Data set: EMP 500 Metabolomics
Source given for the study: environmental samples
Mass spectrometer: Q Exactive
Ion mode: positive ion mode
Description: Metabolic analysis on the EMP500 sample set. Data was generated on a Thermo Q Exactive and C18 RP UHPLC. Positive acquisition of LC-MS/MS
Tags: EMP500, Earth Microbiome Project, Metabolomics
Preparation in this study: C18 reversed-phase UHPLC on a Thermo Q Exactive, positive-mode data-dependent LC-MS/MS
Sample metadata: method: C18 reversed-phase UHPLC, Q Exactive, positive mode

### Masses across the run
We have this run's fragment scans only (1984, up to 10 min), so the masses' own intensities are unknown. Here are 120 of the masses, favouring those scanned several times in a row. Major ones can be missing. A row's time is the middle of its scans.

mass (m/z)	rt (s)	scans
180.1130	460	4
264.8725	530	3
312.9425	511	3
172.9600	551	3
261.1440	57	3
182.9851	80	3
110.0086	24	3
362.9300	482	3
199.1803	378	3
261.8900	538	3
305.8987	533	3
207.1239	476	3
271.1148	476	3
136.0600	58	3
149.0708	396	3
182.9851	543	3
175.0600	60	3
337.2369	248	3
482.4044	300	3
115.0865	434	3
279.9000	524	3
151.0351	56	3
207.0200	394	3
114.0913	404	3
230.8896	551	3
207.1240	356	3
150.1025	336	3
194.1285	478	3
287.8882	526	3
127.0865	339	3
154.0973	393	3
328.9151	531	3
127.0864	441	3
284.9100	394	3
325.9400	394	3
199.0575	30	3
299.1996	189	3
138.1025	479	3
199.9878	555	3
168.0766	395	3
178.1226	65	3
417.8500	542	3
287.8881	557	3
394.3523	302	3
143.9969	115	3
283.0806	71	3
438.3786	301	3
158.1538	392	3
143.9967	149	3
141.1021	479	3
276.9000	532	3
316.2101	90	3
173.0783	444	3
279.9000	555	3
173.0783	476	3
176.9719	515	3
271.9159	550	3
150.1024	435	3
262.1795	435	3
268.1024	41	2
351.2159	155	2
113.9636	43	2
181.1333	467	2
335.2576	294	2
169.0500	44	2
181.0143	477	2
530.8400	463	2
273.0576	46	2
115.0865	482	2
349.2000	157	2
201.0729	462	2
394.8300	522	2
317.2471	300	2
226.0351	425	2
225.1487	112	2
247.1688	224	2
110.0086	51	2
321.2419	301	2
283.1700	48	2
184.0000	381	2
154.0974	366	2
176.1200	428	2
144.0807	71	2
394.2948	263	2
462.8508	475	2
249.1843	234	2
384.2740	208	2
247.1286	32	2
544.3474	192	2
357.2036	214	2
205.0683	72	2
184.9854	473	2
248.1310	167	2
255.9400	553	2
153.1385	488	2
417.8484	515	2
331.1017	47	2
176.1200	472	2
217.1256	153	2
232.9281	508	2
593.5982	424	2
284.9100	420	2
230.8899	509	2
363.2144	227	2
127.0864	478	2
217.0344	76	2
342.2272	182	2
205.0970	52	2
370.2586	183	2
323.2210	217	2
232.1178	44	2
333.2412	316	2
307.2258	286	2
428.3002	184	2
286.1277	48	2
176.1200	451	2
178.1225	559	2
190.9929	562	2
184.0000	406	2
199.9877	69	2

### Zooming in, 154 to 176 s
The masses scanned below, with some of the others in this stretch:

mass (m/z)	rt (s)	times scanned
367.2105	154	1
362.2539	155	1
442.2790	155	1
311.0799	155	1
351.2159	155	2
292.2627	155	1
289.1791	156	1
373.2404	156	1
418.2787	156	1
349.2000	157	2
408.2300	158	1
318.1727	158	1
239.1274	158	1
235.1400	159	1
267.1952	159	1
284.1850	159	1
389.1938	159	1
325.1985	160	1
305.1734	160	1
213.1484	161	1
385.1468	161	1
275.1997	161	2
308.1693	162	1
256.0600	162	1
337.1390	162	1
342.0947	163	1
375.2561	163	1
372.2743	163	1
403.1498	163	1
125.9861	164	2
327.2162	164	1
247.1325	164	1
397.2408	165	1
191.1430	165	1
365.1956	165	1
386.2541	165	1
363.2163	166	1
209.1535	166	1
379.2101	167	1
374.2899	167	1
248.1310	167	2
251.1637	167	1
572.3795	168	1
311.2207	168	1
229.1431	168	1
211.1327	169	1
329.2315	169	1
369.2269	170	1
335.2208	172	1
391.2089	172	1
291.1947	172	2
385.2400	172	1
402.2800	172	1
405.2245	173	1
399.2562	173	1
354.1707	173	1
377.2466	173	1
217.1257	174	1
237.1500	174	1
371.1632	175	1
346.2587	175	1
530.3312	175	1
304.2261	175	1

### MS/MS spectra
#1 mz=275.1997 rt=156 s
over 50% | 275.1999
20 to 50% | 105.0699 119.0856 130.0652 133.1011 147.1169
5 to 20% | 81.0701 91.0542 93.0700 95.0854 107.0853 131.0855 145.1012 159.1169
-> The ion is C18H27O2+. Class: Fatty Acyls.
Annotated peaks: 81.0701 = C6H9+ (C12H18O2 lost) | 91.0542 = C7H7+ (C11H20O2 lost) | 93.0700 = C7H9+ (C11H18O2 lost) | 95.0854 = C7H11+ (C11H16O2 lost) | 105.0699 = C8H9+ (C10H18O2 lost) | 107.0853 = C8H11+ (C10H16O2 lost) | 119.0856 = C9H11+ (C9H16O2 lost) | 131.0855 = C10H11+ (C8H16O2 lost) | 133.1011 = C10H13+ (C8H14O2 lost) | 145.1012 = C11H13+ (C7H14O2 lost) | 147.1169 = C11H15+ (C7H12O2 lost) | 159.1169 = C12H15+ (C6H12O2 lost) | 275.1999 = C18H27O2+ (precursor)

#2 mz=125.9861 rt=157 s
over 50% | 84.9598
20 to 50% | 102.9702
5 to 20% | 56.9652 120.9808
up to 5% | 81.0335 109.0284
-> Reads as calcium adduct ion (CaC3H4NO2+).

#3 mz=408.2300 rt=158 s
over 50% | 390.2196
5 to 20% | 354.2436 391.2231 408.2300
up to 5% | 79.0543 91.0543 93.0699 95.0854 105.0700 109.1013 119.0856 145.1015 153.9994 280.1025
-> Best ion formula, uncertain: C23H35ClNO3+.
Annotated peaks: 354.2436 = C23H32NO2+ | 390.2196 = C23H33ClNO2+ (H2O lost) | 408.2300 = C23H35ClNO3+ (precursor)
Structure candidates for C23H34ClNO3 [M+H]+, most likely first: Pinnarine, CC1=CCC2CCCC3(CCCC3C(C)C=CC(O)C=C(Cl)CCOC1=O)N2 (21%) | CC1C=CC(O)C=C(Cl)CCOC(=O)C2CCC3CCCC4(CCCC14)N3C2 (11%) | CCCCCC(O)c1ccc(N2CCC(Cl)C2CC=CCCCC(=O)O)cc1 (9%) | not listed (59%)

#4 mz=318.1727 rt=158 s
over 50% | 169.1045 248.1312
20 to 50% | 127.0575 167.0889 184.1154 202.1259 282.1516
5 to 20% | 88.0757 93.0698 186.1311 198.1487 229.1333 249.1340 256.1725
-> Likely formula C15H27NO4S ([M+H]+, ion C15H28NO4S+).
Annotated peaks: 88.0757 = C4H10NO+ | 93.0698 = C7H9+ | 127.0575 = C7H11S+ (C8H17NO4 lost) | 167.0889 = C10H15S+ (C5H13NO4 lost) | 169.1045 = C10H17S+ (C5H11NO4 lost) | 184.1154 = C10H18NS+ (C5H10O4 lost) | 186.1311 = C10H20NS+ (C5H8O4 lost) | 198.1487 = C11H20NO2+ (C4H8O2S lost) | 202.1259 = C10H20NOS+ (C5H8O3 lost) | 248.1312 = C11H22NO3S+ (C4H6O lost) | 256.1725 = C14H26NOS+ (CH2O3 lost) | 282.1516 = C15H24NO2S+ (2 H2O lost)

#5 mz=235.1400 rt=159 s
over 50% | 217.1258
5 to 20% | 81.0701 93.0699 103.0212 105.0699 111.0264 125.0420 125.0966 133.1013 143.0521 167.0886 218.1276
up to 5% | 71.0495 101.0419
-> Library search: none. No confident formula. By mass alone: 93.0699 C7H9+, 81.0701 C6H9+.

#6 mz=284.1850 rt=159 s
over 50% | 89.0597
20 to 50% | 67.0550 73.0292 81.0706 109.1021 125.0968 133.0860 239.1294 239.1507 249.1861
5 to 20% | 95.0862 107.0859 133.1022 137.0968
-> The ion is C15H26NO4+.
Annotated peaks: 67.0550 = C5H7+ | 73.0292 = C3H5O2+ | 81.0706 = C6H9+ | 95.0862 = C7H11+ (C8H15NO4 lost) | 107.0859 = C8H11+ (C7H15NO4 lost) | 109.1021 = C8H13+ (C7H13NO4 lost) | 125.0968 = C8H13O+ (C7H13NO3 lost) | 137.0968 = C9H13O+ (C6H13NO3 lost) | 239.1507 = C13H21NO3+•

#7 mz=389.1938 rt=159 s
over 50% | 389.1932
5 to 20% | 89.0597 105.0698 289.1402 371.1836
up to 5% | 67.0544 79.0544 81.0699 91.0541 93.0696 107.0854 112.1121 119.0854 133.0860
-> Likely formula C20H30O6 ([M+Na]+, ion C20H30NaO6+). This scan alone may not settle the call.
Annotated peaks: 67.0544 = C5H7+ | 79.0544 = C6H7+ | 81.0699 = C6H9+ | 89.0597 = C4H9O2+ | 91.0541 = C7H7+ | 93.0696 = C7H9+ | 105.0698 = C8H9+ | 107.0854 = C8H11+ | 119.0854 = C9H11+ | 133.0860 = C6H13O3+ | 289.1402 = C15H22NaO4+ (C5H8O2 lost) | 371.1836 = C20H28NaO5+ (H2O lost) | 389.1932 = C20H30NaO6+ (precursor)

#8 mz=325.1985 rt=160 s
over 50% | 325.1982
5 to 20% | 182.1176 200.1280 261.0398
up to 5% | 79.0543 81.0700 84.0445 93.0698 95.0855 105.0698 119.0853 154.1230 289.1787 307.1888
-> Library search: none. No confident formula. Mass differences fit H2O to 307.1888, 2 H2O to 289.1787. By mass alone: 154.1230 C9H16NO+, 119.0853 C9H11+, 105.0698 C8H9+, 95.0855 C7H11+, 93.0698 C7H9+, 84.0445 C4H6NO+, 81.0700 C6H9+, 79.0543 C6H7+. Possible markers: 84.0445 (glutamate or glutamine fragment).

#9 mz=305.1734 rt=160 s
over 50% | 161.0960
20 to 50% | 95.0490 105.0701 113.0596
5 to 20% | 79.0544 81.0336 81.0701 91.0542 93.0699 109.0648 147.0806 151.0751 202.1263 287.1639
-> The ion is C18H25O4+.
Annotated peaks: 79.0544 = C6H7+ | 81.0336 = C5H5O+ | 81.0701 = C6H9+ | 91.0542 = C7H7+ | 93.0699 = C7H9+ | 95.0490 = C6H7O+ | 105.0701 = C8H9+ | 109.0648 = C7H9O+ (C11H16O3 lost) | 113.0596 = C6H9O2+ (C12H16O2 lost) | 147.0806 = C10H11O+ (C8H14O3 lost) | 151.0751 = C9H11O2+ (C9H14O2 lost) | 161.0960 = C11H13O+ (C7H12O3 lost) | 287.1639 = C18H23O3+ (H2O lost)

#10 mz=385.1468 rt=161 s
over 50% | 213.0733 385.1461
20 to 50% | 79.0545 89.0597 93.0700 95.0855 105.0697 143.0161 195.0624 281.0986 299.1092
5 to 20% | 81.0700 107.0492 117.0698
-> Likely formula C16H26O9 ([M+Na]+, ion C16H26NaO9+). This scan alone may not settle the call.
Annotated peaks: 79.0545 = C6H7+ | 81.0700 = C6H9+ | 89.0597 = C4H9O2+ | 93.0700 = C7H9+ | 95.0855 = C7H11+ | 105.0697 = C8H9+ | 107.0492 = C7H7O+ | 117.0698 = C9H9+ | 195.0624 = C8H12NaO4+ (C8H14O5 lost) | 213.0733 = C8H14NaO5+ (C8H12O4 lost) | 281.0986 = C12H18NaO6+ (C4H8O3 lost) | 299.1092 = C12H20NaO7+ (C4H6O2 lost) | 385.1461 = C16H26NaO9+ (precursor)
Structure candidates for C16H26O9 [M+Na]+, most likely first: CC(O)CC(=O)OC(C)CC(=O)OC(C)CC(=O)OC(C)CC(=O)O (37%) | CCC(O)C(=O)OC(CC)C(=O)OC(CC)C(=O)OC(CC)C(=O)O (3%) | not listed (60%)

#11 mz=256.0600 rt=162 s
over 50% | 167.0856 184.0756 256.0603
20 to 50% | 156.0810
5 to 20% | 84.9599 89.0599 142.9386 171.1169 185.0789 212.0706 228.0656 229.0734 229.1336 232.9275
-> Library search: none. No confident formula. By mass alone: 156.0810 C11H10N+, 89.0599 C4H9O2+.

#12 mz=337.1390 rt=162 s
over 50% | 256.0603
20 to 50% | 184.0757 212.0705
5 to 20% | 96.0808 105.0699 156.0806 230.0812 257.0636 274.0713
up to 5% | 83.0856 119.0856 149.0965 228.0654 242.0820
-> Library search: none. Formula candidates: C16H21N2O6+, score 0.66. If right, neutral C16H20N2O6, [M+H]+. Assuming C16H21N2O6+: assigned product ions: 274.0713 C14H12NO5+, 256.0603 C14H10NO4+, 242.0820 C14H12NO3+, 230.0812 C13H12NO3+, 228.0654 C13H10NO3+, 212.0705 C13H10NO2+, 184.0757 C12H10NO+, 156.0806 C11H10N+, 105.0699 C8H9+, 96.0808 C6H10N+.

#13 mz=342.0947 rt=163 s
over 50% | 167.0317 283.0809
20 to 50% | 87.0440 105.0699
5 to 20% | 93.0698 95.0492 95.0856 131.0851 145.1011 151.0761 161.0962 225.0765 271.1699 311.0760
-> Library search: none. Formula candidates: C16H17NNaO6+, score 0.10. By mass alone: 151.0761 C9H11O2+, 145.1011 C11H13+, 131.0851 C10H11+, 105.0699 C8H9+, 95.0856 C7H11+, 95.0492 C6H7O+, 93.0698 C7H9+, 87.0440 C4H7O2+.

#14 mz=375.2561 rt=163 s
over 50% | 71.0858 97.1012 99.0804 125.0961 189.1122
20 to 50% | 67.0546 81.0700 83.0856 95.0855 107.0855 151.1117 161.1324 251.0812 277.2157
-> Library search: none. Formula candidates: C20H39O4S+, score 0.27. By mass alone: 161.1324 C12H17+, 151.1117 C10H15O+, 125.0961 C8H13O+, 107.0855 C8H11+, 99.0804 C6H11O+, 97.1012 C7H13+, 95.0855 C7H11+, 83.0856 C6H11+, 81.0700 C6H9+, 71.0858 C5H11+, 67.0546 C5H7+.

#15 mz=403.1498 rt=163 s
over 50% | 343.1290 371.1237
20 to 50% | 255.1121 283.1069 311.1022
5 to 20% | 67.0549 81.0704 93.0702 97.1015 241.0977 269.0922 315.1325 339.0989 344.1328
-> Likely formula C20H22N2O7 ([M+H]+, ion C20H23N2O7+).
Annotated peaks: 67.0549 = C5H7+ | 81.0704 = C6H9+ | 93.0702 = C7H9+ | 97.1015 = C7H13+ | 241.0977 = C14H13N2O2+ (C6H10O5 lost) | 255.1121 = C15H15N2O2+ (C5H8O5 lost) | 269.0922 = C15H13N2O3+ (C5H10O4 lost) | 283.1069 = C16H15N2O3+ (C4H8O4 lost) | 311.1022 = C17H15N2O4+ (C3H8O3 lost) | 315.1325 = C17H19N2O4+ (C3H4O3 lost) | 339.0989 = C18H15N2O5+ | 343.1290 = C18H19N2O5+ (C2H4O2 lost) | 371.1237 = C19H19N2O6+ (CH4O lost)

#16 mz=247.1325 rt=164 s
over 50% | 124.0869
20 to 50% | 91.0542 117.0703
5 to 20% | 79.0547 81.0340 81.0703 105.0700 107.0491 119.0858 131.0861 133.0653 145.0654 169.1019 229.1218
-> The ion is C15H19O3+.
Annotated peaks: 79.0547 = C6H7+ (C9H12O3 lost) | 81.0340 = C5H5O+ (C10H14O2 lost) | 81.0703 = C6H9+ (C9H10O3 lost) | 91.0542 = C7H7+ (C8H12O3 lost) | 105.0700 = C8H9+ (C7H10O3 lost) | 107.0491 = C7H7O+ (C8H12O2 lost) | 117.0703 = C9H9+ (C6H10O3 lost) | 119.0858 = C9H11+ (C6H8O3 lost) | 131.0861 = C10H11+ (C5H8O3 lost) | 133.0653 = C9H9O+ (C6H10O2 lost) | 145.0654 = C10H9O+ (C5H10O2 lost) | 169.1019 = C13H13+ (C2H6O3 lost) | 229.1218 = C15H17O2+ (H2O lost)

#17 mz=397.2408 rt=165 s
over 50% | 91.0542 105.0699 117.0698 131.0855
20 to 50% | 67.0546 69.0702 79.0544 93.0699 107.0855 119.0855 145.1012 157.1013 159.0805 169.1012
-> Best ion formula, uncertain: C18H37O9+. This ion alone may not settle the call.
Annotated peaks: 67.0546 = C5H7+ | 69.0702 = C5H9+ | 79.0544 = C6H7+ | 91.0542 = C7H7+ | 93.0699 = C7H9+ | 105.0699 = C8H9+ | 107.0855 = C8H11+ | 117.0698 = C9H9+ | 119.0855 = C9H11+ | 131.0855 = C10H11+ | 145.1012 = C11H13+ | 157.1013 = C12H13+ | 159.0805 = C11H11O+ | 169.1012 = C13H13+

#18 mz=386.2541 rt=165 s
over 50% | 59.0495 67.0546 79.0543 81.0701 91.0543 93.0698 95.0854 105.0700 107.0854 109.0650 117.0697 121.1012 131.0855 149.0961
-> The ion is C20H36NO6+.
Annotated peaks: 59.0495 = C3H7O+ | 67.0546 = C5H7+ | 79.0543 = C6H7+ | 81.0701 = C6H9+ | 91.0543 = C7H7+ | 93.0698 = C7H9+ | 95.0854 = C7H11+ | 105.0700 = C8H9+ | 107.0854 = C8H11+ | 109.0650 = C7H9O+ | 117.0697 = C9H9+ | 121.1012 = C9H13+ | 131.0855 = C10H11+ | 149.0961 = C10H13O+

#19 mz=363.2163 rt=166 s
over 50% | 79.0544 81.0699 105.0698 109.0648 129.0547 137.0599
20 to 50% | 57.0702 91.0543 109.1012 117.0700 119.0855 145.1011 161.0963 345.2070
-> Likely formula C21H30O5 ([M+H]+, ion C21H31O5+).
Annotated peaks: 57.0702 = C4H9+ | 79.0544 = C6H7+ | 81.0699 = C6H9+ | 91.0543 = C7H7+ | 105.0698 = C8H9+ | 109.0648 = C7H9O+ | 109.1012 = C8H13+ | 117.0700 = C9H9+ | 119.0855 = C9H11+ | 129.0547 = C6H9O3+ | 137.0599 = C8H9O2+ | 145.1011 = C11H13+ | 161.0963 = C11H13O+ | 345.2070 = C21H29O4+ (H2O lost)

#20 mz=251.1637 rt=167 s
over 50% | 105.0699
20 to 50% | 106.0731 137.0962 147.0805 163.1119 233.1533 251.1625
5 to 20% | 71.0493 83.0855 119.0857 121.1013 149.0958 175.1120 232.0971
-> The ion is C15H23O3+.
Annotated peaks: 71.0493 = C4H7O+ (C11H16O2 lost) | 83.0855 = C6H11+ (C9H12O3 lost) | 105.0699 = C8H9+ (C7H14O3 lost) | 119.0857 = C9H11+ (C6H12O3 lost) | 121.1013 = C9H13+ (C6H10O3 lost) | 137.0962 = C9H13O+ (C6H10O2 lost) | 147.0805 = C10H11O+ (C5H12O2 lost) | 149.0958 = C10H13O+ (C5H10O2 lost) | 163.1119 = C11H15O+ (C4H8O2 lost) | 175.1120 = C12H15O+ (C3H8O2 lost) | 233.1533 = C15H21O2+ (H2O lost) | 251.1625 = C15H23O3+ (precursor)

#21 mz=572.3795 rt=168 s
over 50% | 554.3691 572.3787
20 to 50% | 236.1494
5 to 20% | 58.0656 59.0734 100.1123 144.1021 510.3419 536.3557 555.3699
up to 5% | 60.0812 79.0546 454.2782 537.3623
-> Best ion formula, uncertain: C30H54NO9+.
Annotated peaks: 58.0656 = C3H8N+ | 60.0812 = C3H10N+ | 79.0546 = C6H7+ | 100.1123 = C6H14N+ | 144.1021 = C7H14NO2+ | 236.1494 = C10H22NO5+ | 454.2782 = C24H40NO7+ (C6H14O2 lost) | 510.3419 = C28H48NO7+ (C2H6O2 lost) | 536.3557 = C30H50NO7+ (2 H2O lost) | 554.3691 = C30H52NO8+ (H2O lost) | 572.3787 = C30H54NO9+ (precursor)

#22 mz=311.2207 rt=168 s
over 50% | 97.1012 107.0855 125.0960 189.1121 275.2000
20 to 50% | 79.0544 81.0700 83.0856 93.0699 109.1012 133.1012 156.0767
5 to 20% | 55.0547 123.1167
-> The ion is C18H31O4+.
Annotated peaks: 55.0547 = C4H7+ | 79.0544 = C6H7+ | 81.0700 = C6H9+ | 83.0856 = C6H11+ | 93.0699 = C7H9+ | 97.1012 = C7H13+ | 107.0855 = C8H11+ | 109.1012 = C8H13+ | 123.1167 = C9H15+ (C9H16O4 lost) | 125.0960 = C8H13O+ (C10H18O3 lost) | 133.1012 = C10H13+ (C8H18O4 lost) | 189.1121 = C9H17O4+ (C9H14 lost) | 275.2000 = C18H27O2+ (2 H2O lost)

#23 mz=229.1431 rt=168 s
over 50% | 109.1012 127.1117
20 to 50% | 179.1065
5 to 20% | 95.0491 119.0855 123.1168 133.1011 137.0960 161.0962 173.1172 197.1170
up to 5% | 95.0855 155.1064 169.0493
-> Likely formula C12H20O4 ([M+H]+, ion C12H21O4+). Class: Keto acids and derivatives.
Annotated peaks: 95.0491 = C6H7O+ (C6H14O3 lost) | 95.0855 = C7H11+ (C5H10O4 lost) | 109.1012 = C8H13+ (C4H8O4 lost) | 119.0855 = C9H11+ | 123.1168 = C9H15+ (C3H6O4 lost) | 127.1117 = C8H15O+ (C4H6O3 lost) | 133.1011 = C10H13+ | 137.0960 = C9H13O+ (C3H8O3 lost) | 155.1064 = C9H15O2+ (C3H6O2 lost) | 161.0962 = C11H13O+ | 173.1172 = C9H17O3+ (C3H4O lost) | 179.1065 = C11H15O2+ | 197.1170 = C11H17O3+ (CH4O lost)

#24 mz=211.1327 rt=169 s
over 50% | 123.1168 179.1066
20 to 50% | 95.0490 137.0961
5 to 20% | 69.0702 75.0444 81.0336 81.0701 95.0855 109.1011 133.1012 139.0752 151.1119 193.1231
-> Elutes with scan 23, and the two masses fit one molecule, C12H20O4, as [M+H]+ there and [M+H-H2O]+ here. So this ion is probably C12H19O3+.
Annotated peaks: 69.0702 = C5H9+ (C7H10O3 lost) | 75.0444 = C3H7O2+ (C9H12O lost) | 81.0336 = C5H5O+ (C7H14O2 lost) | 81.0701 = C6H9+ (C6H10O3 lost) | 95.0490 = C6H7O+ (C6H12O2 lost) | 95.0855 = C7H11+ (C5H8O3 lost) | 109.1011 = C8H13+ (C4H6O3 lost) | 123.1168 = C9H15+ (C3H4O3 lost) | 133.1012 = C10H13+ (C2H6O3 lost) | 137.0961 = C9H13O+ (C3H6O2 lost) | 139.0752 = C8H11O2+ (C4H8O lost) | 151.1119 = C10H15O+ (C2H4O2 lost) | 179.1066 = C11H15O2+ (CH4O lost) | 193.1231 = C12H17O2+ (H2O lost)

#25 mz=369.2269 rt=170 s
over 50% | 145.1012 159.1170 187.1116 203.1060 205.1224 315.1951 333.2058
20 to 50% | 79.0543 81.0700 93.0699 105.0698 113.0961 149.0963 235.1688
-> Likely formula C20H32O6 ([M+H]+, ion C20H33O6+).
Annotated peaks: 79.0543 = C6H7+ | 81.0700 = C6H9+ | 93.0699 = C7H9+ | 105.0698 = C8H9+ | 113.0961 = C7H13O+ | 145.1012 = C11H13+ | 149.0963 = C10H13O+ | 159.1170 = C12H15+ | 187.1116 = C13H15O+ | 205.1224 = C13H17O2+ (C7H16O4 lost) | 235.1688 = C15H23O2+ (C5H10O4 lost) | 315.1951 = C20H27O3+ (3 H2O lost) | 333.2058 = C20H29O4+ (2 H2O lost)

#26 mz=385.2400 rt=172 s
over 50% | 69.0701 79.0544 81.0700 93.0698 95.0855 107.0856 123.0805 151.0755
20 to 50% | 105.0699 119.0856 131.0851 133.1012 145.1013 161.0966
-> Best ion formula, uncertain: C20H34NO6+. What was isolated is the M+1 isotope of that ion.

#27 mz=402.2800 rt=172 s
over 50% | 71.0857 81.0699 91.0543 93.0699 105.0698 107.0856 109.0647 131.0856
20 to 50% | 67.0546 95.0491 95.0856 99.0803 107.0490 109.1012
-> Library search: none. Formula candidates: C28H36NO+, score 0.43. By mass alone: 131.0856 C10H11+, 109.1012 C8H13+, 109.0647 C7H9O+, 107.0856 C8H11+, 105.0698 C8H9+, 95.0856 C7H11+, 95.0491 C6H7O+, 93.0699 C7H9+, 91.0543 C7H7+, 81.0699 C6H9+, 71.0857 C5H11+, 67.0546 C5H7+. Possible markers: 91.0543 (benzyl or tropylium).

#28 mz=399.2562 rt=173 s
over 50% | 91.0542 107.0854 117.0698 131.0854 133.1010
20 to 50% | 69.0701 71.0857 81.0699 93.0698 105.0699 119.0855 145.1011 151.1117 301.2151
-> Best ion formula, uncertain: C21H36NO6+. What was isolated is the M+1 isotope of that ion.

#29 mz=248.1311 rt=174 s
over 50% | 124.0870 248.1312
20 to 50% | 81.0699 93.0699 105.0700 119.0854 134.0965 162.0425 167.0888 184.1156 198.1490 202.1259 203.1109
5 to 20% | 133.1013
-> Best ion formula, uncertain: C11H22NO3S+.
Annotated peaks: 81.0699 = C6H9+ (C5H13NO3S lost) | 93.0699 = C7H9+ | 105.0700 = C8H9+ | 119.0854 = C9H11+ | 133.1013 = C10H13+ | 134.0965 = C9H12N+ | 167.0888 = C10H15S+ | 184.1156 = C10H18NS+ (CH2O2 + H2O lost) | 198.1490 = C11H20NO2+ (H2OS lost) | 202.1259 = C10H20NOS+ (CH2O2 lost) | 203.1109 = C10H19O2S+ (CH3NO lost) | 248.1312 = C11H22NO3S+ (precursor)

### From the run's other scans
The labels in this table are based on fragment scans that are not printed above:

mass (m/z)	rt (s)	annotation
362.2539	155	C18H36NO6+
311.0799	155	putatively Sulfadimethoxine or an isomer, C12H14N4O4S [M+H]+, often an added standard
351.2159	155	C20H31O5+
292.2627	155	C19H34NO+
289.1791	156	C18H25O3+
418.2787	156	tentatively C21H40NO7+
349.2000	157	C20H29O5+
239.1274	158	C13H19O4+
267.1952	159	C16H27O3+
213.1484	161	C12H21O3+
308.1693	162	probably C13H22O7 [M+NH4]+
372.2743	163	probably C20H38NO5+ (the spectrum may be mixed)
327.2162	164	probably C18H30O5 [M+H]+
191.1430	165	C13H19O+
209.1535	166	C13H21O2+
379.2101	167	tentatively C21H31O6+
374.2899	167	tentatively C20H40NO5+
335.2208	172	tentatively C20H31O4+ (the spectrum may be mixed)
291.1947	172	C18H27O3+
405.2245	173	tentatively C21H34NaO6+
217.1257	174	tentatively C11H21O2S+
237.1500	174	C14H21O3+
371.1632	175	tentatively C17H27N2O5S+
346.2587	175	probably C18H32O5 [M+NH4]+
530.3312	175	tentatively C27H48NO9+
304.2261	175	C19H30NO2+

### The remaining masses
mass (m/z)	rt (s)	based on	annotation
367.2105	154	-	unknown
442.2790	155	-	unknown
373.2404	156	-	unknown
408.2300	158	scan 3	tentatively C23H35ClNO3+
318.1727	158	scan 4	probably C15H27NO4S [M+H]+
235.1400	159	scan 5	unknown
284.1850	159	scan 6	C15H26NO4+
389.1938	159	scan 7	probably C20H30O6 [M+Na]+
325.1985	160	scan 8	unknown
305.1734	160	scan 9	C18H25O4+
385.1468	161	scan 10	probably C16H26O9 [M+Na]+
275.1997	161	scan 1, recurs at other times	C18H27O2+ (perhaps background, or a peak's tail)
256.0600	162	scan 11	unknown
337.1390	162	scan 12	unknown
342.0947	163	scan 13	unknown
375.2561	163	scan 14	unknown
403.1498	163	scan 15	probably C20H22N2O7 [M+H]+
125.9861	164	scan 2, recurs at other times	probably a calcium adduct ion (perhaps background, or a peak's tail)
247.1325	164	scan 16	C15H19O3+
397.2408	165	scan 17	tentatively C18H37O9+
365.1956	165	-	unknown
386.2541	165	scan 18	C20H36NO6+
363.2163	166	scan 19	probably C21H30O5 [M+H]+
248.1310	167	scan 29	tentatively C11H22NO3S+
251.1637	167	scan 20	C15H23O3+
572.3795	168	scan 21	tentatively C30H54NO9+
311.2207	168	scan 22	C18H31O4+
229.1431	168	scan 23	probably C12H20O4 [M+H]+
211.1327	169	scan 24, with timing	probably [M+H-H2O]+ of the molecule that gives 229.1431 (C12H20O4)
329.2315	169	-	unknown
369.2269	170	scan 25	probably C20H32O6 [M+H]+
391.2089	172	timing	probably [M+Na]+ of the molecule that gives 369.2269 (C20H32O6)
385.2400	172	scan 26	perhaps an isotope peak of C20H34NO6+
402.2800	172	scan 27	unknown
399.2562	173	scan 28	perhaps an isotope peak of C21H36NO6+
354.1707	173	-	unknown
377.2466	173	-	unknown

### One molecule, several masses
- At 168 s, 2 masses probably come from one molecule, C12H20O4: 229.1431 [M+H]+ and 211.1327 [M+H-H2O]+.
- At 170 s, 2 masses probably come from one molecule, C20H32O6: 369.2269 [M+H]+ and 391.2089 [M+Na]+.